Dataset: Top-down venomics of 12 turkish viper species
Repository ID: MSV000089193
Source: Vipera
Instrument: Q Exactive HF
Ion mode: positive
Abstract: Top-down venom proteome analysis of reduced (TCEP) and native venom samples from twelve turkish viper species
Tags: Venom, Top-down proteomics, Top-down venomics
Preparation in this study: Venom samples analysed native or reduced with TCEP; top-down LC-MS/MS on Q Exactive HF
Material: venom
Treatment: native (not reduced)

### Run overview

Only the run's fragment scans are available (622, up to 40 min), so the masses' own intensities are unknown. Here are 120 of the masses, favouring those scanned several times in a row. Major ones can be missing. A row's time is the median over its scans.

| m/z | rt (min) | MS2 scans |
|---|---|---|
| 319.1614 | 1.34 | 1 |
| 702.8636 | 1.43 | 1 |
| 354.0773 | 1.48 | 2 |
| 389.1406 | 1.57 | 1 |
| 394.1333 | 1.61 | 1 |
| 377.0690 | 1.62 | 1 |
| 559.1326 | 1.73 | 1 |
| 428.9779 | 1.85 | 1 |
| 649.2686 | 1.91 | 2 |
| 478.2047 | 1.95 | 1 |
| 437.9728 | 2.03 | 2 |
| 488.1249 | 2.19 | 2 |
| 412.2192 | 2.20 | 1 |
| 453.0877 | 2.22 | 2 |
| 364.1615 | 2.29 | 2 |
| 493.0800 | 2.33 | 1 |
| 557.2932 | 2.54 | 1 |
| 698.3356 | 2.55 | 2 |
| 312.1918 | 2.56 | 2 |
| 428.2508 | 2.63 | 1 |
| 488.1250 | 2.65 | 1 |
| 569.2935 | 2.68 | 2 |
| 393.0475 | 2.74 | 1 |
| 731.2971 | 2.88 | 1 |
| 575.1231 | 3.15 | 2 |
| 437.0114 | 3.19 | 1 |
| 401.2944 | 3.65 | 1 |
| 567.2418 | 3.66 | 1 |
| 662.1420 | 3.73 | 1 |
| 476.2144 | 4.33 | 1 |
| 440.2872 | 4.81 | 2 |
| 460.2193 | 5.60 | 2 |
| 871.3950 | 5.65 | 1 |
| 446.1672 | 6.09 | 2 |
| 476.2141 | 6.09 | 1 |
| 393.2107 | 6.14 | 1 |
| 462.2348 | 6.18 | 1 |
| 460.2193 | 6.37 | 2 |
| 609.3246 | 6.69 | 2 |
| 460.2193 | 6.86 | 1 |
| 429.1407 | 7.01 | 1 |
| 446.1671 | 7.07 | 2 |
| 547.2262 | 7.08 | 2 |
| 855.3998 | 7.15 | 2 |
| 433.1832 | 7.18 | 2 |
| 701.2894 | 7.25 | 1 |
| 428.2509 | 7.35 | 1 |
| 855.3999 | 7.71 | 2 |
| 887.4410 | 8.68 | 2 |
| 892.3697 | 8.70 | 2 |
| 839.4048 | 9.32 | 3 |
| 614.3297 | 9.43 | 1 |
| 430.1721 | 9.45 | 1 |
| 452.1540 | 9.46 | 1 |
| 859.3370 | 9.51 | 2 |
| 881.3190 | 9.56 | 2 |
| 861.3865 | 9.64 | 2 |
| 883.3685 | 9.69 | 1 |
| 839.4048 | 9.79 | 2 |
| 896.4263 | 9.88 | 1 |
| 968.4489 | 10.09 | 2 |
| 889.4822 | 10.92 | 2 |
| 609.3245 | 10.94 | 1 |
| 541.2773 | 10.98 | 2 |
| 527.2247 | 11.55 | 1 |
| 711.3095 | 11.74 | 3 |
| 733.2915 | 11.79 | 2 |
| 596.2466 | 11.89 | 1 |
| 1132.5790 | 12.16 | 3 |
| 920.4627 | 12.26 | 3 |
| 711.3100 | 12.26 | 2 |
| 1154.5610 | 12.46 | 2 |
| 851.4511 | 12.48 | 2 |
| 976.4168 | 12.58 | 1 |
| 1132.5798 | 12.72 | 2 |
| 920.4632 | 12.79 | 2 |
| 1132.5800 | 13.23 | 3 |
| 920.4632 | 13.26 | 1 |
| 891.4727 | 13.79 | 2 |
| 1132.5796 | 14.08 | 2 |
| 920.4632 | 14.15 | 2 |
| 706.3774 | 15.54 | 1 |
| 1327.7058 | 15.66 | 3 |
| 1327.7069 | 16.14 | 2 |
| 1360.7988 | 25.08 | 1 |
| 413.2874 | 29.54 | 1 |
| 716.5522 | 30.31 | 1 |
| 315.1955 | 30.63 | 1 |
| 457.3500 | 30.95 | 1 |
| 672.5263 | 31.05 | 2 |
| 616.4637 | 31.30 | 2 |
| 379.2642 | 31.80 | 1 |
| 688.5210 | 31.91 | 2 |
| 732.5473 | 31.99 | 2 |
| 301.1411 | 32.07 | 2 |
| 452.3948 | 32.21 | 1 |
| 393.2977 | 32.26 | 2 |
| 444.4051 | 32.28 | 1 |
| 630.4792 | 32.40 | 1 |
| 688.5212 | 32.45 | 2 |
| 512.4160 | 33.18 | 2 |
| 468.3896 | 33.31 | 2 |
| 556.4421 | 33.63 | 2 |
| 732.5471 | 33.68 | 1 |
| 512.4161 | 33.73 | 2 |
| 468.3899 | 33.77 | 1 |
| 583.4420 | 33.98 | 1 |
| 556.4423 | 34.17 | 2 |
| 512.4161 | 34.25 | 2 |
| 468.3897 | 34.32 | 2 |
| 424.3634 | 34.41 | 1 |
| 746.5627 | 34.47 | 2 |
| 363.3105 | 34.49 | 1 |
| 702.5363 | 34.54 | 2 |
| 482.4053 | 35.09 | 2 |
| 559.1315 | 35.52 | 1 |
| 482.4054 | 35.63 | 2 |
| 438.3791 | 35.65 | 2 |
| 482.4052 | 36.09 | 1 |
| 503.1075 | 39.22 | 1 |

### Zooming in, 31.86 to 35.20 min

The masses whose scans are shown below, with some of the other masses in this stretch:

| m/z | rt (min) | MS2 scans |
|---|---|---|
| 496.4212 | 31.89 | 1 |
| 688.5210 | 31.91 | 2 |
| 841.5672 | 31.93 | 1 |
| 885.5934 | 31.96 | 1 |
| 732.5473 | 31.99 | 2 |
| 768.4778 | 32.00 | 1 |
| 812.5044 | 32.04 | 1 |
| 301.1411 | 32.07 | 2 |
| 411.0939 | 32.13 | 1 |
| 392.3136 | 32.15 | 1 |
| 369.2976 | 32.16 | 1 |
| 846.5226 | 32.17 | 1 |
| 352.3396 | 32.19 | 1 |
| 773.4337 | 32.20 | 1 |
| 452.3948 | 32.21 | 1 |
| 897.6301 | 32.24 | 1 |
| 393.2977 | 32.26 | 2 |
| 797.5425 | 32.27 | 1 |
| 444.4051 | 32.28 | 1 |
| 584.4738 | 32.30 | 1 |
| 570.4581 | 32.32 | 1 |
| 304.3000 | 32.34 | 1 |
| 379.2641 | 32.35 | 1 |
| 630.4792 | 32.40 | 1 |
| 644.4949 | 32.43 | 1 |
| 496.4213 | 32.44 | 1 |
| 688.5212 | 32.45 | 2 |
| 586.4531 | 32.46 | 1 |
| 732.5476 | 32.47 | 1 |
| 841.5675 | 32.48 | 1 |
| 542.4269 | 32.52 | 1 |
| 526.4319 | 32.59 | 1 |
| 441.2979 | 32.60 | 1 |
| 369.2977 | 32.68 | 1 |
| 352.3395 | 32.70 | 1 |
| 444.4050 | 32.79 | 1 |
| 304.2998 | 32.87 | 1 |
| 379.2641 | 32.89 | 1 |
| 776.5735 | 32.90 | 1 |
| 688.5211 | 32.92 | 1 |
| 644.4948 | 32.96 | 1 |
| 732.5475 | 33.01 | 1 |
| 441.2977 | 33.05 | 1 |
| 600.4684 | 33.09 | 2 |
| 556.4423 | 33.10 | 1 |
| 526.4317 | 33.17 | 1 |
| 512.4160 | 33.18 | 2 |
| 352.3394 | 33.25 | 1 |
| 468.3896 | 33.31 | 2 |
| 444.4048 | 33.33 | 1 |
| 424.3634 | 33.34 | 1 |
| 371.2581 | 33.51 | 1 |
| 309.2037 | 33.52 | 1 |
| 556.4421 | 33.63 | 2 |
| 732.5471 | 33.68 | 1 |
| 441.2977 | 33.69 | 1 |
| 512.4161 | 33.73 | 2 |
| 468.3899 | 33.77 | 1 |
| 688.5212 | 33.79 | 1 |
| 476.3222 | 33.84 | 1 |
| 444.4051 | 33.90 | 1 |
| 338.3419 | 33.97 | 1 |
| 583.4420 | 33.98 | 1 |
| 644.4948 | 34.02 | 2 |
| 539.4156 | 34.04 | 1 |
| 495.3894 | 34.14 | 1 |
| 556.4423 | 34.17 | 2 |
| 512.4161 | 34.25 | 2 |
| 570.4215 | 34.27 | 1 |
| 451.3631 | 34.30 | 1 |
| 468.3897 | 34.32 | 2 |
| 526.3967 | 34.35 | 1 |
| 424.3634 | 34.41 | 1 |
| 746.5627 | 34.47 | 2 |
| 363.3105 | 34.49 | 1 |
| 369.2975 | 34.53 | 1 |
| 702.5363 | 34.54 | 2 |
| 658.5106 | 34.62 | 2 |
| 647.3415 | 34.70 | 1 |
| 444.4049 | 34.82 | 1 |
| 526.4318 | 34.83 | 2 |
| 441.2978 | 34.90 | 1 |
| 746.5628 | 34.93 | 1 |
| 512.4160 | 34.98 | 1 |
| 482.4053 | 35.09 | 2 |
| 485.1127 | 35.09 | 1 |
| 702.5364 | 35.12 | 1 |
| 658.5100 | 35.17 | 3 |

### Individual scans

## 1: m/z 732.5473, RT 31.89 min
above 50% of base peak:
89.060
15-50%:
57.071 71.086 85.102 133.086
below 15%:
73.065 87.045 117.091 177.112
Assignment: C36H78NO13+; most likely C36H74O13 as [M+NH4]+. No structure assigned. Estimated probability 0.91. Class: Organooxygen compounds.
Peaks:
  57.071: C4H9+
  71.086: C5H11+
  73.065: C4H9O+
  85.102: C6H13+
  87.045: C4H7O2+
  89.060: C4H9O2+
  117.091: C6H13O2+
  133.086: C6H13O3+
  177.112: C8H17O4+

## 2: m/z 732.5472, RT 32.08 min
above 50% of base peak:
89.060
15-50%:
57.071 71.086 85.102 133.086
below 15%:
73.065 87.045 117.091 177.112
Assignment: C36H78NO13+; most likely C36H74O13 as [M+NH4]+. No structure assigned. Estimated probability 0.91. Class: Organooxygen compounds.
Peaks:
  57.071: C4H9+
  71.086: C5H11+
  73.065: C4H9O+
  85.102: C6H13+
  87.045: C4H7O2+
  89.060: C4H9O2+
  117.091: C6H13O2+
  133.086: C6H13O3+
  177.112: C8H17O4+

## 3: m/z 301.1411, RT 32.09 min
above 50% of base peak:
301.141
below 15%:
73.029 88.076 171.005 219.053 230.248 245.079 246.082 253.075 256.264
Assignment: [M+Na]+ of C16H22O4; a weak lead is Dibutyl phthalate, CCCCOC(=O)c1ccccc1C(=O)OCCCC or something close to it. Estimated probability 0.57.
Peaks:
  73.029: C3H5O2+
  245.079: C12H14NaO4+
  301.141: C16H22NaO4+ precursor

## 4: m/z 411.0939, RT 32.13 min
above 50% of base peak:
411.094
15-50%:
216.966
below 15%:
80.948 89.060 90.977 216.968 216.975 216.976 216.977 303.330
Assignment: Fragments with one fitting formula: 89.060 C4H9O2+. Commonly read as 89.060 (polyethylene glycol unit), though other structures fit.

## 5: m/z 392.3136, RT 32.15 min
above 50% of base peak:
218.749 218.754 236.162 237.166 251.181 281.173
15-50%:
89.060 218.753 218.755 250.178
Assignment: Fragments with one fitting formula: 89.060 C4H9O2+. Commonly read as 89.060 (polyethylene glycol unit), though other structures fit.

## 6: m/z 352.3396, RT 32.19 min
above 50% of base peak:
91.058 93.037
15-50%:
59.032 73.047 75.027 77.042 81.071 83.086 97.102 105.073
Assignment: Fragments with one fitting formula: 97.102 C7H13+, 83.086 C6H11+.

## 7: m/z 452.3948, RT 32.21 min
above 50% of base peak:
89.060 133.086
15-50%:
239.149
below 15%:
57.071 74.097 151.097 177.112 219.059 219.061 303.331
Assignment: [M+NH4]+ of C24H50O6; a weak lead is CCCCCCCCCCCCCCOCCOCCOCCOCCOCCO or something close to it. Estimated probability 0.52. Class: Organooxygen compounds.
Peaks:
  57.071: C4H9+
  151.097: C6H15O4+
  239.149: C10H23O6+

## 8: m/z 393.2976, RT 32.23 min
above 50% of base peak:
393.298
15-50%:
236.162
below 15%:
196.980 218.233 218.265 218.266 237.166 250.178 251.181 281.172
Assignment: Ion formula probably C22H42NaO4+. The call may need more than this one scan.

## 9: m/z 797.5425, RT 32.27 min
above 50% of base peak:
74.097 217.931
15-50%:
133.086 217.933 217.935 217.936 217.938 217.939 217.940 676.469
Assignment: Fragments with one fitting formula: 133.086 C6H13O3+. Commonly read as 133.086 (polyethylene glycol unit), though other structures fit.

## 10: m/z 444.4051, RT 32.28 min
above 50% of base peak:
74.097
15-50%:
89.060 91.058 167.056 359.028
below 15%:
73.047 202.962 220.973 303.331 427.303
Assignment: Fragments with one fitting formula: 89.060 C4H9O2+. Commonly read as 89.060 (polyethylene glycol unit), though other structures fit.

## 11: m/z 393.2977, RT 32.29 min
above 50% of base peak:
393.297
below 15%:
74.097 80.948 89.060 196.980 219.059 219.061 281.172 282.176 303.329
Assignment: Ion formula probably C22H42NaO4+. The call may need more than this one scan.

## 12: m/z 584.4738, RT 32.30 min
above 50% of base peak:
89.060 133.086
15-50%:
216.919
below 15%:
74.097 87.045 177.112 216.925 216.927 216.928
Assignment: [M+NH4]+ of C30H62O9; a weak lead is CCCCCCCCCCCCCCOCCOCCOCCOCCOCCOCCOCCOCCO or something close to it. Estimated probability 0.56. Class: Organooxygen compounds.
Peaks:
  87.045: C4H7O2+
  89.060: C4H9O2+
  133.086: C6H13O3+
  177.112: C8H17O4+

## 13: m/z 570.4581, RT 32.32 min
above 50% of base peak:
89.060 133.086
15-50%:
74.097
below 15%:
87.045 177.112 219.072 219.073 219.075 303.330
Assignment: Ion formula probably C29H64NO9+. Estimated probability 0.83. Class: Organooxygen compounds.
Peaks:
  87.045: C4H7O2+
  89.060: C4H9O2+
  133.086: C6H13O3+
  177.112: C8H17O4+

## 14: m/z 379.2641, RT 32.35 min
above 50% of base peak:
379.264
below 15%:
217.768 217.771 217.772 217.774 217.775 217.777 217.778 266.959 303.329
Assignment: Unassigned.

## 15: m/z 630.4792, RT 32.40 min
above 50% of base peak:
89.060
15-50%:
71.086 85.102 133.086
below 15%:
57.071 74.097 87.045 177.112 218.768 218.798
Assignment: [M+NH4]+ of C31H64O11; a weak lead is CCCCCCCCCCCOCCOCCOCCOCCOCCOCCOCCOCCOCCOCCO or something close to it. Estimated probability 0.58. Class: Organooxygen compounds.
Peaks:
  57.071: C4H9+
  71.086: C5H11+
  85.102: C6H13+
  87.045: C4H7O2+
  89.060: C4H9O2+
  133.086: C6H13O3+
  177.112: C8H17O4+

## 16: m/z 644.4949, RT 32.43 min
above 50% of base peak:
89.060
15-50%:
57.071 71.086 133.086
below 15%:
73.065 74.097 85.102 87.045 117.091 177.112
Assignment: [M+NH4]+ of C32H66O11; a weak lead is CCCCCCCCCCCCOCCOCCOCCOCCOCCOCCOCCOCCOCCOCCO or something close to it. Estimated probability 0.52. Class: Organooxygen compounds.
Peaks:
  57.071: C4H9+
  71.086: C5H11+
  73.065: C4H9O+
  85.102: C6H13+
  87.045: C4H7O2+
  89.060: C4H9O2+
  117.091: C6H13O2+
  133.086: C6H13O3+
  177.112: C8H17O4+
Possible structures for C32H66O11 [M+NH4]+ (probability):
  CCCCCCCCCCCCOCCOCCOCCOCCOCCOCCOCCOCCOCCOCCO 34%
  none of these 66%

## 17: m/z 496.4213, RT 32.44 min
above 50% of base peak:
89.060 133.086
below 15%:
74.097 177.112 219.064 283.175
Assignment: C26H58NO7+; most likely C26H54O7 as [M+NH4]+. No structure assigned. Estimated probability 0.89.
Peaks:
  283.175: C12H27O7+

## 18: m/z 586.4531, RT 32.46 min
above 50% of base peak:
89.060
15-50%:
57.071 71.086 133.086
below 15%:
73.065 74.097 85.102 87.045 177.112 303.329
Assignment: [M+NH4]+ of C29H60O10; a weak lead is CCCCCCCCCCCOCCOCCOCCOCCOCCOCCOCCOCCOCCO or something close to it. Estimated probability 0.61. Class: Organooxygen compounds.
Peaks:
  57.071: C4H9+
  71.086: C5H11+
  73.065: C4H9O+
  85.102: C6H13+
  87.045: C4H7O2+
  89.060: C4H9O2+
  133.086: C6H13O3+
  177.112: C8H17O4+

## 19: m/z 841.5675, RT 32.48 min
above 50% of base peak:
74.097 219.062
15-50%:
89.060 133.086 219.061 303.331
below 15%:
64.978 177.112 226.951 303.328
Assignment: Fragments with one fitting formula: 133.086 C6H13O3+, 89.060 C4H9O2+. Commonly read as 133.086 (polyethylene glycol unit), 89.060 (polyethylene glycol unit), though other structures fit.

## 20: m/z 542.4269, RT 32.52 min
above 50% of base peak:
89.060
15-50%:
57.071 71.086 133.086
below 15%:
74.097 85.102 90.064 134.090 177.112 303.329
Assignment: [M+NH4]+ of C27H56O9; a weak lead is CCCCCCCCCCCOCCOCCOCCOCCOCCOCCOCCOCCO or something close to it. Estimated probability 0.59. Class: Organooxygen compounds.
Peaks:
  57.071: C4H9+
  71.086: C5H11+
  85.102: C6H13+
  89.060: C4H9O2+
  133.086: C6H13O3+
  177.112: C8H17O4+

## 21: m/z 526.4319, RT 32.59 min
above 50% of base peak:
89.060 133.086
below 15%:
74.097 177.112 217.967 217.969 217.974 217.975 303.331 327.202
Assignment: Ion formula probably C27H60NO8+. Estimated probability 0.62. Class: Organooxygen compounds.
Peaks:
  327.202: C14H31O8+
Possible structures for C27H56O8 [M+NH4]+ (probability):
  CCCCCCCCCCCCCOCCOCCOCCOCCOCCOCCOCCO 12%
  CC(C)CCCCCCCCCCOCCOCCOCCOCCOCCOCCOCCO 3%
  CCCCCCCCCCCC(C)OCCOCCOCCOCCOCCOCCOCCO (in silico) 3%
  none of these 82%

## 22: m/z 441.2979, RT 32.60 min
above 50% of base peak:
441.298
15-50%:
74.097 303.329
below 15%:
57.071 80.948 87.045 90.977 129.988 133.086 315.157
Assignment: Fragments with one fitting formula: 133.086 C6H13O3+, 87.045 C4H7O2+. Commonly read as 133.086 (polyethylene glycol unit), though other structures fit.

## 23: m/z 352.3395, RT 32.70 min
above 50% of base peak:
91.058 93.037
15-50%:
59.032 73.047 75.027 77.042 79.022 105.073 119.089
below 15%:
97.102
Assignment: Fragments with one fitting formula: 97.102 C7H13+.

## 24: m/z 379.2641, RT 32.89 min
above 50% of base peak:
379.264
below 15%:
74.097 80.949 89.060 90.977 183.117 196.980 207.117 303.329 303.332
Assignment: Fragments with one fitting formula: 89.060 C4H9O2+. Commonly read as 89.060 (polyethylene glycol unit), though other structures fit.

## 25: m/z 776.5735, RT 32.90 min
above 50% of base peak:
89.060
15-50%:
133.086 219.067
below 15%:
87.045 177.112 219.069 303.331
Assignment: Ion formula probably C38H82NO14+. Estimated probability 0.59.
Peaks:
  87.045: C4H7O2+
  89.060: C4H9O2+
  133.086: C6H13O3+
  177.112: C8H17O4+
  219.067: C15H9NO+•

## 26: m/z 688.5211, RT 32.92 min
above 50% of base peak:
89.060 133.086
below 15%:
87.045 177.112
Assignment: C34H74NO12+; most likely C34H70O12 as [M+NH4]+. No structure assigned. Estimated probability 0.87. Class: Organooxygen compounds.
Peaks:
  87.045: C4H7O2+
  89.060: C4H9O2+
  133.086: C6H13O3+
  177.112: C8H17O4+
Possible structures for C34H70O12 [M+NH4]+ (probability):
  CCCCCCCCCCCCOCCOCCOCCOCCOCCOCCOCCOCCOCCOCCOCCO 36%
  CCCCCCCCCCC(C)OCCOCCOCCOCCOCCOCCOCCOCCOCCOCCOCCO (in silico) 4%
  none of these 60%

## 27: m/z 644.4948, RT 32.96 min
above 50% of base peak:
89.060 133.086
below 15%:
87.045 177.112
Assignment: C32H70NO11+; most likely C32H66O11 as [M+NH4]+. No structure assigned. Estimated probability 0.88. Class: Organooxygen compounds.
Peaks:
  87.045: C4H7O2+
  89.060: C4H9O2+
  133.086: C6H13O3+
  177.112: C8H17O4+
Possible structures for C32H66O11 [M+NH4]+ (probability):
  CCCCCCCCCCCCOCCOCCOCCOCCOCCOCCOCCOCCOCCOCCO 37%
  CC(C)CC(C)CC(CC(C)C)OCCOCCOCCOCCOCCOCCOCCOCCOCCOCCO 6%
  CCCCCCCCCCC(C)OCCOCCOCCOCCOCCOCCOCCOCCOCCOCCO (in silico) 4%
  none of these 53%

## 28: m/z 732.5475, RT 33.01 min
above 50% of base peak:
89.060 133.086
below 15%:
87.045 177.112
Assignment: [M+NH4]+ of C36H74O13; a weak lead is CCCCCCCCCCCCOCCOCCOCCOCCOCCOCCOCCOCCOCCOCCOCCOCCO or something close to it. Estimated probability 0.53. Class: Organooxygen compounds.
Peaks:
  87.045: C4H7O2+
  89.060: C4H9O2+
  133.086: C6H13O3+
  177.112: C8H17O4+

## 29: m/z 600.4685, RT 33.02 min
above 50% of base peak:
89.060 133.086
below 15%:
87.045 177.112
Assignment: Likely Polidocanol, CCCCCCCCCCCCOCCOCCOCCOCCOCCOCCOCCOCCOCCO or a close isomer (C30H62O10, [M+NH4]+). Estimated probability 0.85. Class: Organooxygen compounds.
Peaks:
  87.045: C4H7O2+
  89.060: C4H9O2+
  133.086: C6H13O3+
  177.112: C8H17O4+

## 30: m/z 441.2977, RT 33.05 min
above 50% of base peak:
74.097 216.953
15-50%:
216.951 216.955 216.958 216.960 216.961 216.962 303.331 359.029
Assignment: Ion formula C26H42NaO4+; adduct and structure open. This scan alone may not settle the call. Much of the strong signal is not assigned to this ion.

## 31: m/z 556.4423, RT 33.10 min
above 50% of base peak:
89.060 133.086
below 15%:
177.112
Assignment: Likely Octaethylene glycol monododecyl ether, CCCCCCCCCCCCOCCOCCOCCOCCOCCOCCOCCOCCO or a close isomer (C28H58O9, [M+NH4]+). Estimated probability 0.72. Class: Organooxygen compounds.
Peaks:
  89.060: C4H9O2+
  133.086: C6H13O3+
  177.112: C8H17O4+

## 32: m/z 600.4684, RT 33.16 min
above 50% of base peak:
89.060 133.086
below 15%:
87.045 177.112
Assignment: Likely Polidocanol, CCCCCCCCCCCCOCCOCCOCCOCCOCCOCCOCCOCCOCCO or a close isomer (C30H62O10, [M+NH4]+). Estimated probability 0.86. Class: Organooxygen compounds.
Peaks:
  87.045: C4H7O2+
  89.060: C4H9O2+
  133.086: C6H13O3+
  177.112: C8H17O4+

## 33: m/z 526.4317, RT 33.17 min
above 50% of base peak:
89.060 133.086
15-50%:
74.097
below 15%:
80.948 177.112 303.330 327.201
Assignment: Ion formula probably C27H60NO8+. Estimated probability 0.62. Class: Organooxygen compounds.
Peaks:
  327.201: C14H31O8+
Possible structures for C27H56O8 [M+NH4]+ (probability):
  CCCCCCCCCCCCCOCCOCCOCCOCCOCCOCCOCCO 13%
  CC(C)CCCCCCCCCCOCCOCCOCCOCCOCCOCCOCCO 3%
  CCCCCCCCCCCC(C)OCCOCCOCCOCCOCCOCCOCCO (in silico) 3%
  none of these 81%

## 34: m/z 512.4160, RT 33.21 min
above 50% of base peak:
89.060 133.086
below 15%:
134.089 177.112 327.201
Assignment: [M+NH4]+ of C26H54O8; a weak lead is Dodecylheptaglycol, CCCCCCCCCCCCOCCOCCOCCOCCOCCOCCOCCO or something close to it. Estimated probability 0.56. Class: Organooxygen compounds.
Peaks:
  89.060: C4H9O2+
  133.086: C6H13O3+
  177.112: C8H17O4+
  327.201: C14H31O8+

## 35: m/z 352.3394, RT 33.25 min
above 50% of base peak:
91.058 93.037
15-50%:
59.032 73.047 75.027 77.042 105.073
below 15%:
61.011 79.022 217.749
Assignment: Unassigned.

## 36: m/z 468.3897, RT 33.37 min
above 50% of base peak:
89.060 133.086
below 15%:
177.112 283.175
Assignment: C24H54NO7+; most likely C24H50O7 as [M+NH4]+. No structure assigned. Estimated probability 0.89. Class: Organooxygen compounds.
Peaks:
  283.175: C12H27O7+
Possible structures for C24H50O7 [M+NH4]+ (probability):
  Hexaethylene glycol monododecyl ether, CCCCCCCCCCCCOCCOCCOCCOCCOCCOCCO 15%
  CCCCCCCCCCC(C)OCCOCCOCCOCCOCCOCCO (in silico) 5%
  CCCCCCCC(CCCC)OCCOCCOCCOCCOCCOCCO 4%
  none of these 76%

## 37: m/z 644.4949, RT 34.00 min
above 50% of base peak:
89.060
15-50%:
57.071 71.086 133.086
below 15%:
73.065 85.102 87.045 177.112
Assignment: [M+NH4]+ of C32H66O11; a weak lead is CCCCCCCCCCCCOCCOCCOCCOCCOCCOCCOCCOCCOCCOCCO or something close to it. Estimated probability 0.52. Class: Organooxygen compounds.
Peaks:
  57.071: C4H9+
  71.086: C5H11+
  73.065: C4H9O+
  85.102: C6H13+
  87.045: C4H7O2+
  89.060: C4H9O2+
  133.086: C6H13O3+
  177.112: C8H17O4+
Possible structures for C32H66O11 [M+NH4]+ (probability):
  CCCCCCCCCCCCOCCOCCOCCOCCOCCOCCOCCOCCOCCOCCO 33%
  none of these 67%

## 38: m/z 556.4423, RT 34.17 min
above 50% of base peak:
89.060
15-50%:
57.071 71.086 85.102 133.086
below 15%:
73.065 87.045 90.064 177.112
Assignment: Likely Octaethylene glycol monododecyl ether, CCCCCCCCCCCCOCCOCCOCCOCCOCCOCCOCCOCCO or a close isomer (C28H58O9, [M+NH4]+). Estimated probability 0.74. Class: Organooxygen compounds.
Peaks:
  57.071: C4H9+
  71.086: C5H11+
  73.065: C4H9O+
  85.102: C6H13+
  87.045: C4H7O2+
  89.060: C4H9O2+
  133.086: C6H13O3+
  177.112: C8H17O4+

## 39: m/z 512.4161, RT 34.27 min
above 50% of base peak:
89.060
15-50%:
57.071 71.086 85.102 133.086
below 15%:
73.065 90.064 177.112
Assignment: [M+NH4]+ of C26H54O8; a weak lead is Dodecylheptaglycol, CCCCCCCCCCCCOCCOCCOCCOCCOCCOCCOCCO or something close to it. Estimated probability 0.54. Class: Organooxygen compounds.
Peaks:
  57.071: C4H9+
  71.086: C5H11+
  73.065: C4H9O+
  85.102: C6H13+
  89.060: C4H9O2+
  133.086: C6H13O3+
  177.112: C8H17O4+

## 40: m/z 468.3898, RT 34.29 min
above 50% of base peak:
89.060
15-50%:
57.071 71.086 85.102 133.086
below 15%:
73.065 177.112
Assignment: [M+NH4]+ of C24H50O7; a weak lead is Hexaethylene glycol monododecyl ether, CCCCCCCCCCCCOCCOCCOCCOCCOCCOCCO or something close to it. Estimated probability 0.57. Class: Organooxygen compounds.
Peaks:
  57.071: C4H9+
  71.086: C5H11+
  73.065: C4H9O+
  85.102: C6H13+

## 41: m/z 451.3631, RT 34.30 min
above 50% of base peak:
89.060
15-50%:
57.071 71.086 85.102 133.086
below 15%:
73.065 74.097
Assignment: Elutes with scan 40, and together they fit one molecule, C24H50O7, as [M+NH4]+ there and [M+H]+ here. [M+H]+ of C24H50O7; a weak lead is Hexaethylene glycol monododecyl ether, CCCCCCCCCCCCOCCOCCOCCOCCOCCOCCO or something close to it. Estimated probability 0.56. Class: Organooxygen compounds.
Peaks:
  57.071: C4H9+
  71.086: C5H11+
  73.065: C4H9O+
  85.102: C6H13+

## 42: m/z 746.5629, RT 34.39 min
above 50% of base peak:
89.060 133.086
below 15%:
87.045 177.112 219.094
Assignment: C37H80NO13+; most likely C37H76O13 as [M+NH4]+. No structure assigned. Estimated probability 0.89. Class: Organooxygen compounds.
Peaks:
  87.045: C4H7O2+
  89.060: C4H9O2+
  133.086: C6H13O3+
  177.112: C8H17O4+
Possible structures for C37H76O13 [M+NH4]+ (probability):
  CCCCCCCCCCCCCOCCOCCOCCOCCOCCOCCOCCOCCOCCOCCOCCOCCO 46%
  CC(C)CCCCCCCCCCOCCOCCOCCOCCOCCOCCOCCOCCOCCOCCOCCOCCO 4%
  none of these 50%

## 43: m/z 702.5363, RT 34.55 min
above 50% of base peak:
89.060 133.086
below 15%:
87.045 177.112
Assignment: Ion formula probably C35H76NO12+. Estimated probability 0.58.
Peaks:
  87.045: C4H7O2+
  89.060: C4H9O2+
  133.086: C6H13O3+
  177.112: C8H17O4+
Possible structures for C35H72O12 [M+NH4]+ (probability):
  CCCCCCCCCCCCCOCCOCCOCCOCCOCCOCCOCCOCCOCCOCCOCCO 41%
  none of these 59%

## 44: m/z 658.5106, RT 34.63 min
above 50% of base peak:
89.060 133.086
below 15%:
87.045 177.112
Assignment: C33H72NO11+; most likely C33H68O11 as [M+NH4]+. No structure assigned. Estimated probability 0.78. Class: Organooxygen compounds.
Peaks:
  87.045: C4H7O2+
  89.060: C4H9O2+
  133.086: C6H13O3+
  177.112: C8H17O4+
Possible structures for C33H68O11 [M+NH4]+ (probability):
  C13-Alcohol-10-ethoxylate, CCCCCCCCCCCCCOCCOCCOCCOCCOCCOCCOCCOCCOCCOCCO 23%
  CCCCCCCCCCCC(C)OCCOCCOCCOCCOCCOCCOCCOCCOCCOCCO 20%
  CC(C)CCCCCCCCCCOCCOCCOCCOCCOCCOCCOCCOCCOCCOCCO 5%
  none of these 52%

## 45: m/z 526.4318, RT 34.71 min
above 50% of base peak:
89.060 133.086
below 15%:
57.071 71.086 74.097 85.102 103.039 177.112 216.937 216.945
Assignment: Ion formula probably C27H60NO8+. Estimated probability 0.62.
Peaks:
  57.071: C4H9+
  71.086: C5H11+
  85.102: C6H13+
  103.039: C4H7O3+
Possible structures for C27H56O8 [M+NH4]+ (probability):
  CCCCCCCCCCCCCOCCOCCOCCOCCOCCOCCOCCO 12%
  CC(C)CCCCCCCCCCOCCOCCOCCOCCOCCOCCOCCO 3%
  CCCCCCCCCCCC(C)OCCOCCOCCOCCOCCOCCOCCO (in silico) 3%
  none of these 82%

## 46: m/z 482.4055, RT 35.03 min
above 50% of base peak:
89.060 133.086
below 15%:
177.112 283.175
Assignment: C25H56NO7+; most likely C25H52O7 as [M+NH4]+. No structure assigned. Estimated probability 0.88. Class: Organooxygen compounds.
Peaks:
  283.175: C12H27O7+
Possible structures for C25H52O7 [M+NH4]+ (probability):
  CCCCCCCCCCCCCOCCOCCOCCOCCOCCOCCO 27%
  CCCCCCCCCCCC(C)OCCOCCOCCOCCOCCOCCO (in silico) 8%
  none of these 65%

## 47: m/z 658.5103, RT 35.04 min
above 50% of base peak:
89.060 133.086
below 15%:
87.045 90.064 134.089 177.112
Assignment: C33H72NO11+; most likely C33H68O11 as [M+NH4]+. No structure assigned. Estimated probability 0.73. Class: Organooxygen compounds.
Peaks:
  87.045: C4H7O2+
  89.060: C4H9O2+
  133.086: C6H13O3+
  177.112: C8H17O4+
Possible structures for C33H68O11 [M+NH4]+ (probability):
  CCCCCCCCCCCC(C)OCCOCCOCCOCCOCCOCCOCCOCCOCCOCCO 21%
  C13-Alcohol-10-ethoxylate, CCCCCCCCCCCCCOCCOCCOCCOCCOCCOCCOCCOCCOCCOCCO 17%
  none of these 62%

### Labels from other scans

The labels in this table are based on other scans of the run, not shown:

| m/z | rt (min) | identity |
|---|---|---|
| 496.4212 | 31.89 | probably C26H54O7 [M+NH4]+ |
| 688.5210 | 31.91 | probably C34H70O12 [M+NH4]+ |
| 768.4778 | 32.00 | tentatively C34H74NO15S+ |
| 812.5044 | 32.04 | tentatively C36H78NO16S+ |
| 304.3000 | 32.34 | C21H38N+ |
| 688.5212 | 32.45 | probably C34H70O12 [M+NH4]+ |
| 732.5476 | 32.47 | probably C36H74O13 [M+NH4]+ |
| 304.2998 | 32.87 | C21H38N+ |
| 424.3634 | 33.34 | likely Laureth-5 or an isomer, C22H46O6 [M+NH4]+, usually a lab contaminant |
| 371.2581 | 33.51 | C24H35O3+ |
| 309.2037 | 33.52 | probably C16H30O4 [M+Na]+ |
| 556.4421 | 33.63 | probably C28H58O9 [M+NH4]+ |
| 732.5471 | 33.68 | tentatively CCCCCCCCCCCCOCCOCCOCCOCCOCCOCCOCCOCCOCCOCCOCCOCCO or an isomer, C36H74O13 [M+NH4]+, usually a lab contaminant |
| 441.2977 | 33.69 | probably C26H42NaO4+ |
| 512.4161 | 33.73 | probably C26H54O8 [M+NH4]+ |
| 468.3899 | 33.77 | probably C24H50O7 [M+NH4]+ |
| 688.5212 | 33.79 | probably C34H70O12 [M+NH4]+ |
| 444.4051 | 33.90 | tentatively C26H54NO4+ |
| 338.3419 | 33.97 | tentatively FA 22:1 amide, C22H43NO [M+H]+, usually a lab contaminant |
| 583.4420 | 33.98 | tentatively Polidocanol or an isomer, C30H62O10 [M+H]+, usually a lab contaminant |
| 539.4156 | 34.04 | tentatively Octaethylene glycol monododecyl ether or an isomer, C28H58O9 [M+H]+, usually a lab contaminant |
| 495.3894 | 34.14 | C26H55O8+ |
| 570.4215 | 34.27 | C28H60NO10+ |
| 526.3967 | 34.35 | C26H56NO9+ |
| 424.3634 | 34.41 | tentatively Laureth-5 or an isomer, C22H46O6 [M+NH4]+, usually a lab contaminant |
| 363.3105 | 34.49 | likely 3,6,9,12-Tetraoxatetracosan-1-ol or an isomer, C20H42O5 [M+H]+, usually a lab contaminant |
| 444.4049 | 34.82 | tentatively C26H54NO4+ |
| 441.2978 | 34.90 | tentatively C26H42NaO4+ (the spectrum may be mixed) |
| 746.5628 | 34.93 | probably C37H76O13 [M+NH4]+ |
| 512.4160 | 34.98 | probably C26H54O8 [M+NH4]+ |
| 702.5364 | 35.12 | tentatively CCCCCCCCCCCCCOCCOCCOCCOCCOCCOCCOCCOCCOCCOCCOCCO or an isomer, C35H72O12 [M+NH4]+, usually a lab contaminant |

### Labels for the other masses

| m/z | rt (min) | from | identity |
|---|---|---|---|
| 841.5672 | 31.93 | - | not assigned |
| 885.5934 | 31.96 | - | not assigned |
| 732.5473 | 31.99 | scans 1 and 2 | probably C36H74O13 [M+NH4]+ |
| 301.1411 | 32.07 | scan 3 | tentatively Dibutyl phthalate or an isomer, C16H22O4 [M+Na]+, usually a lab contaminant |
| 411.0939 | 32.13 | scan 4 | not assigned |
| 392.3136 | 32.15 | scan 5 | not assigned |
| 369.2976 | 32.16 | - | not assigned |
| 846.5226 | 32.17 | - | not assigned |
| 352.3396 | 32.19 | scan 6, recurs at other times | not assigned (perhaps background, or a peak's tail) |
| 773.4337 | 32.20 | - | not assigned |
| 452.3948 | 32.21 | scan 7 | tentatively CCCCCCCCCCCCCCOCCOCCOCCOCCOCCO or an isomer, C24H50O6 [M+NH4]+, usually a lab contaminant |
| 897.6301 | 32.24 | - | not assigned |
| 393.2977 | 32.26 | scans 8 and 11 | tentatively C22H42NaO4+ |
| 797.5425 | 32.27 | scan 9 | not assigned |
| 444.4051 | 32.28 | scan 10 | not assigned |
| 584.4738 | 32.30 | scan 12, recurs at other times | tentatively CCCCCCCCCCCCCCOCCOCCOCCOCCOCCOCCOCCOCCO or an isomer, C30H62O9 [M+NH4]+, usually a lab contaminant (perhaps background, or a peak's tail) |
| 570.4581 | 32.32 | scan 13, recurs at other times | tentatively C29H64NO9+ (perhaps background, or a peak's tail) |
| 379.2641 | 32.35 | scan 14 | not assigned |
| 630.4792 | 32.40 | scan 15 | tentatively CCCCCCCCCCCOCCOCCOCCOCCOCCOCCOCCOCCOCCOCCO or an isomer, C31H64O11 [M+NH4]+, usually a lab contaminant |
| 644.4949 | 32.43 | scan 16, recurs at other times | tentatively CCCCCCCCCCCCOCCOCCOCCOCCOCCOCCOCCOCCOCCOCCO or an isomer, C32H66O11 [M+NH4]+, usually a lab contaminant (perhaps background, or a peak's tail) |
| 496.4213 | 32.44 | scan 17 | probably C26H54O7 [M+NH4]+ |
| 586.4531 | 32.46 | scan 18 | tentatively CCCCCCCCCCCOCCOCCOCCOCCOCCOCCOCCOCCOCCO or an isomer, C29H60O10 [M+NH4]+, usually a lab contaminant |
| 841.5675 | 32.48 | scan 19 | not assigned |
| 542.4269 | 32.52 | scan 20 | tentatively CCCCCCCCCCCOCCOCCOCCOCCOCCOCCOCCOCCO or an isomer, C27H56O9 [M+NH4]+, usually a lab contaminant |
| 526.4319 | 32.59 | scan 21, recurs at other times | tentatively C27H60NO8+ (perhaps background, or a peak's tail) |
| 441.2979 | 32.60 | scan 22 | not assigned |
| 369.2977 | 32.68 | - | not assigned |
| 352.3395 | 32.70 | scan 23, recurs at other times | not assigned (perhaps background, or a peak's tail) |
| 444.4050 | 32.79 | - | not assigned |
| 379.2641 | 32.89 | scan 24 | not assigned |
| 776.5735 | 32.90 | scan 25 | tentatively C38H82NO14+ |
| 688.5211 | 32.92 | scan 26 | probably C34H70O12 [M+NH4]+ |
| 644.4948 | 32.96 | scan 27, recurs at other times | probably C32H66O11 [M+NH4]+ (perhaps background, or a peak's tail) |
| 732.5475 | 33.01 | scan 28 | tentatively CCCCCCCCCCCCOCCOCCOCCOCCOCCOCCOCCOCCOCCOCCOCCOCCO or an isomer, C36H74O13 [M+NH4]+, usually a lab contaminant |
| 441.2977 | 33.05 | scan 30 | probably C26H42NaO4+ (the spectrum may be mixed) |
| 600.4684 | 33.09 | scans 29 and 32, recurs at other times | likely Polidocanol or an isomer, C30H62O10 [M+NH4]+, usually a lab contaminant (perhaps background, or a peak's tail) |
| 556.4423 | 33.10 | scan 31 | likely Octaethylene glycol monododecyl ether or an isomer, C28H58O9 [M+NH4]+, usually a lab contaminant |
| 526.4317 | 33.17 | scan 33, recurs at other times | tentatively C27H60NO8+ (perhaps background, or a peak's tail) |
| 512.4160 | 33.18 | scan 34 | tentatively Dodecylheptaglycol or an isomer, C26H54O8 [M+NH4]+, usually a lab contaminant |
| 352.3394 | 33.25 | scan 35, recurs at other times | not assigned (perhaps background, or a peak's tail) |
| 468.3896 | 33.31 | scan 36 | probably C24H50O7 [M+NH4]+ |
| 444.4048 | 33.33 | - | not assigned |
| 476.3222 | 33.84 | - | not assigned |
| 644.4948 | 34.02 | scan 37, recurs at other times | tentatively CCCCCCCCCCCCOCCOCCOCCOCCOCCOCCOCCOCCOCCOCCO or an isomer, C32H66O11 [M+NH4]+, usually a lab contaminant (perhaps background, or a peak's tail) |
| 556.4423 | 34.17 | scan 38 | likely Octaethylene glycol monododecyl ether or an isomer, C28H58O9 [M+NH4]+, usually a lab contaminant |
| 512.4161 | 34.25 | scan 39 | tentatively Dodecylheptaglycol or an isomer, C26H54O8 [M+NH4]+, usually a lab contaminant |
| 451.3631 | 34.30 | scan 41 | tentatively Hexaethylene glycol monododecyl ether or an isomer, C24H50O7 [M+H]+, usually a lab contaminant |
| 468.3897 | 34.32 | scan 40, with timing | probably [M+NH4]+ of the molecule that gives 451.3631 (tentatively Hexaethylene glycol monododecyl ether or an isomer), usually a lab contaminant |
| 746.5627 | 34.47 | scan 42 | probably C37H76O13 [M+NH4]+ |
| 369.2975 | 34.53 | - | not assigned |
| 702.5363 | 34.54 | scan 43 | tentatively C35H76NO12+ |
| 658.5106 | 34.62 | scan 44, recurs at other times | probably C33H68O11 [M+NH4]+ (perhaps background, or a peak's tail) |
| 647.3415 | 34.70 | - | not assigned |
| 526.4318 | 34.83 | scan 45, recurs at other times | tentatively C27H60NO8+ (perhaps background, or a peak's tail) |
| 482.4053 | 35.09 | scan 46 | probably C25H52O7 [M+NH4]+ |
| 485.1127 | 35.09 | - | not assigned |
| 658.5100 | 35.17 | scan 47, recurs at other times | probably C33H68O11 [M+NH4]+ (perhaps background, or a peak's tail) |

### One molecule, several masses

- At 34.30 min, 2 masses probably come from one molecule, tentatively Hexaethylene glycol monododecyl ether or an isomer (C24H50O7), usually a lab contaminant: 451.3631 [M+H]+ and 468.3897 [M+NH4]+.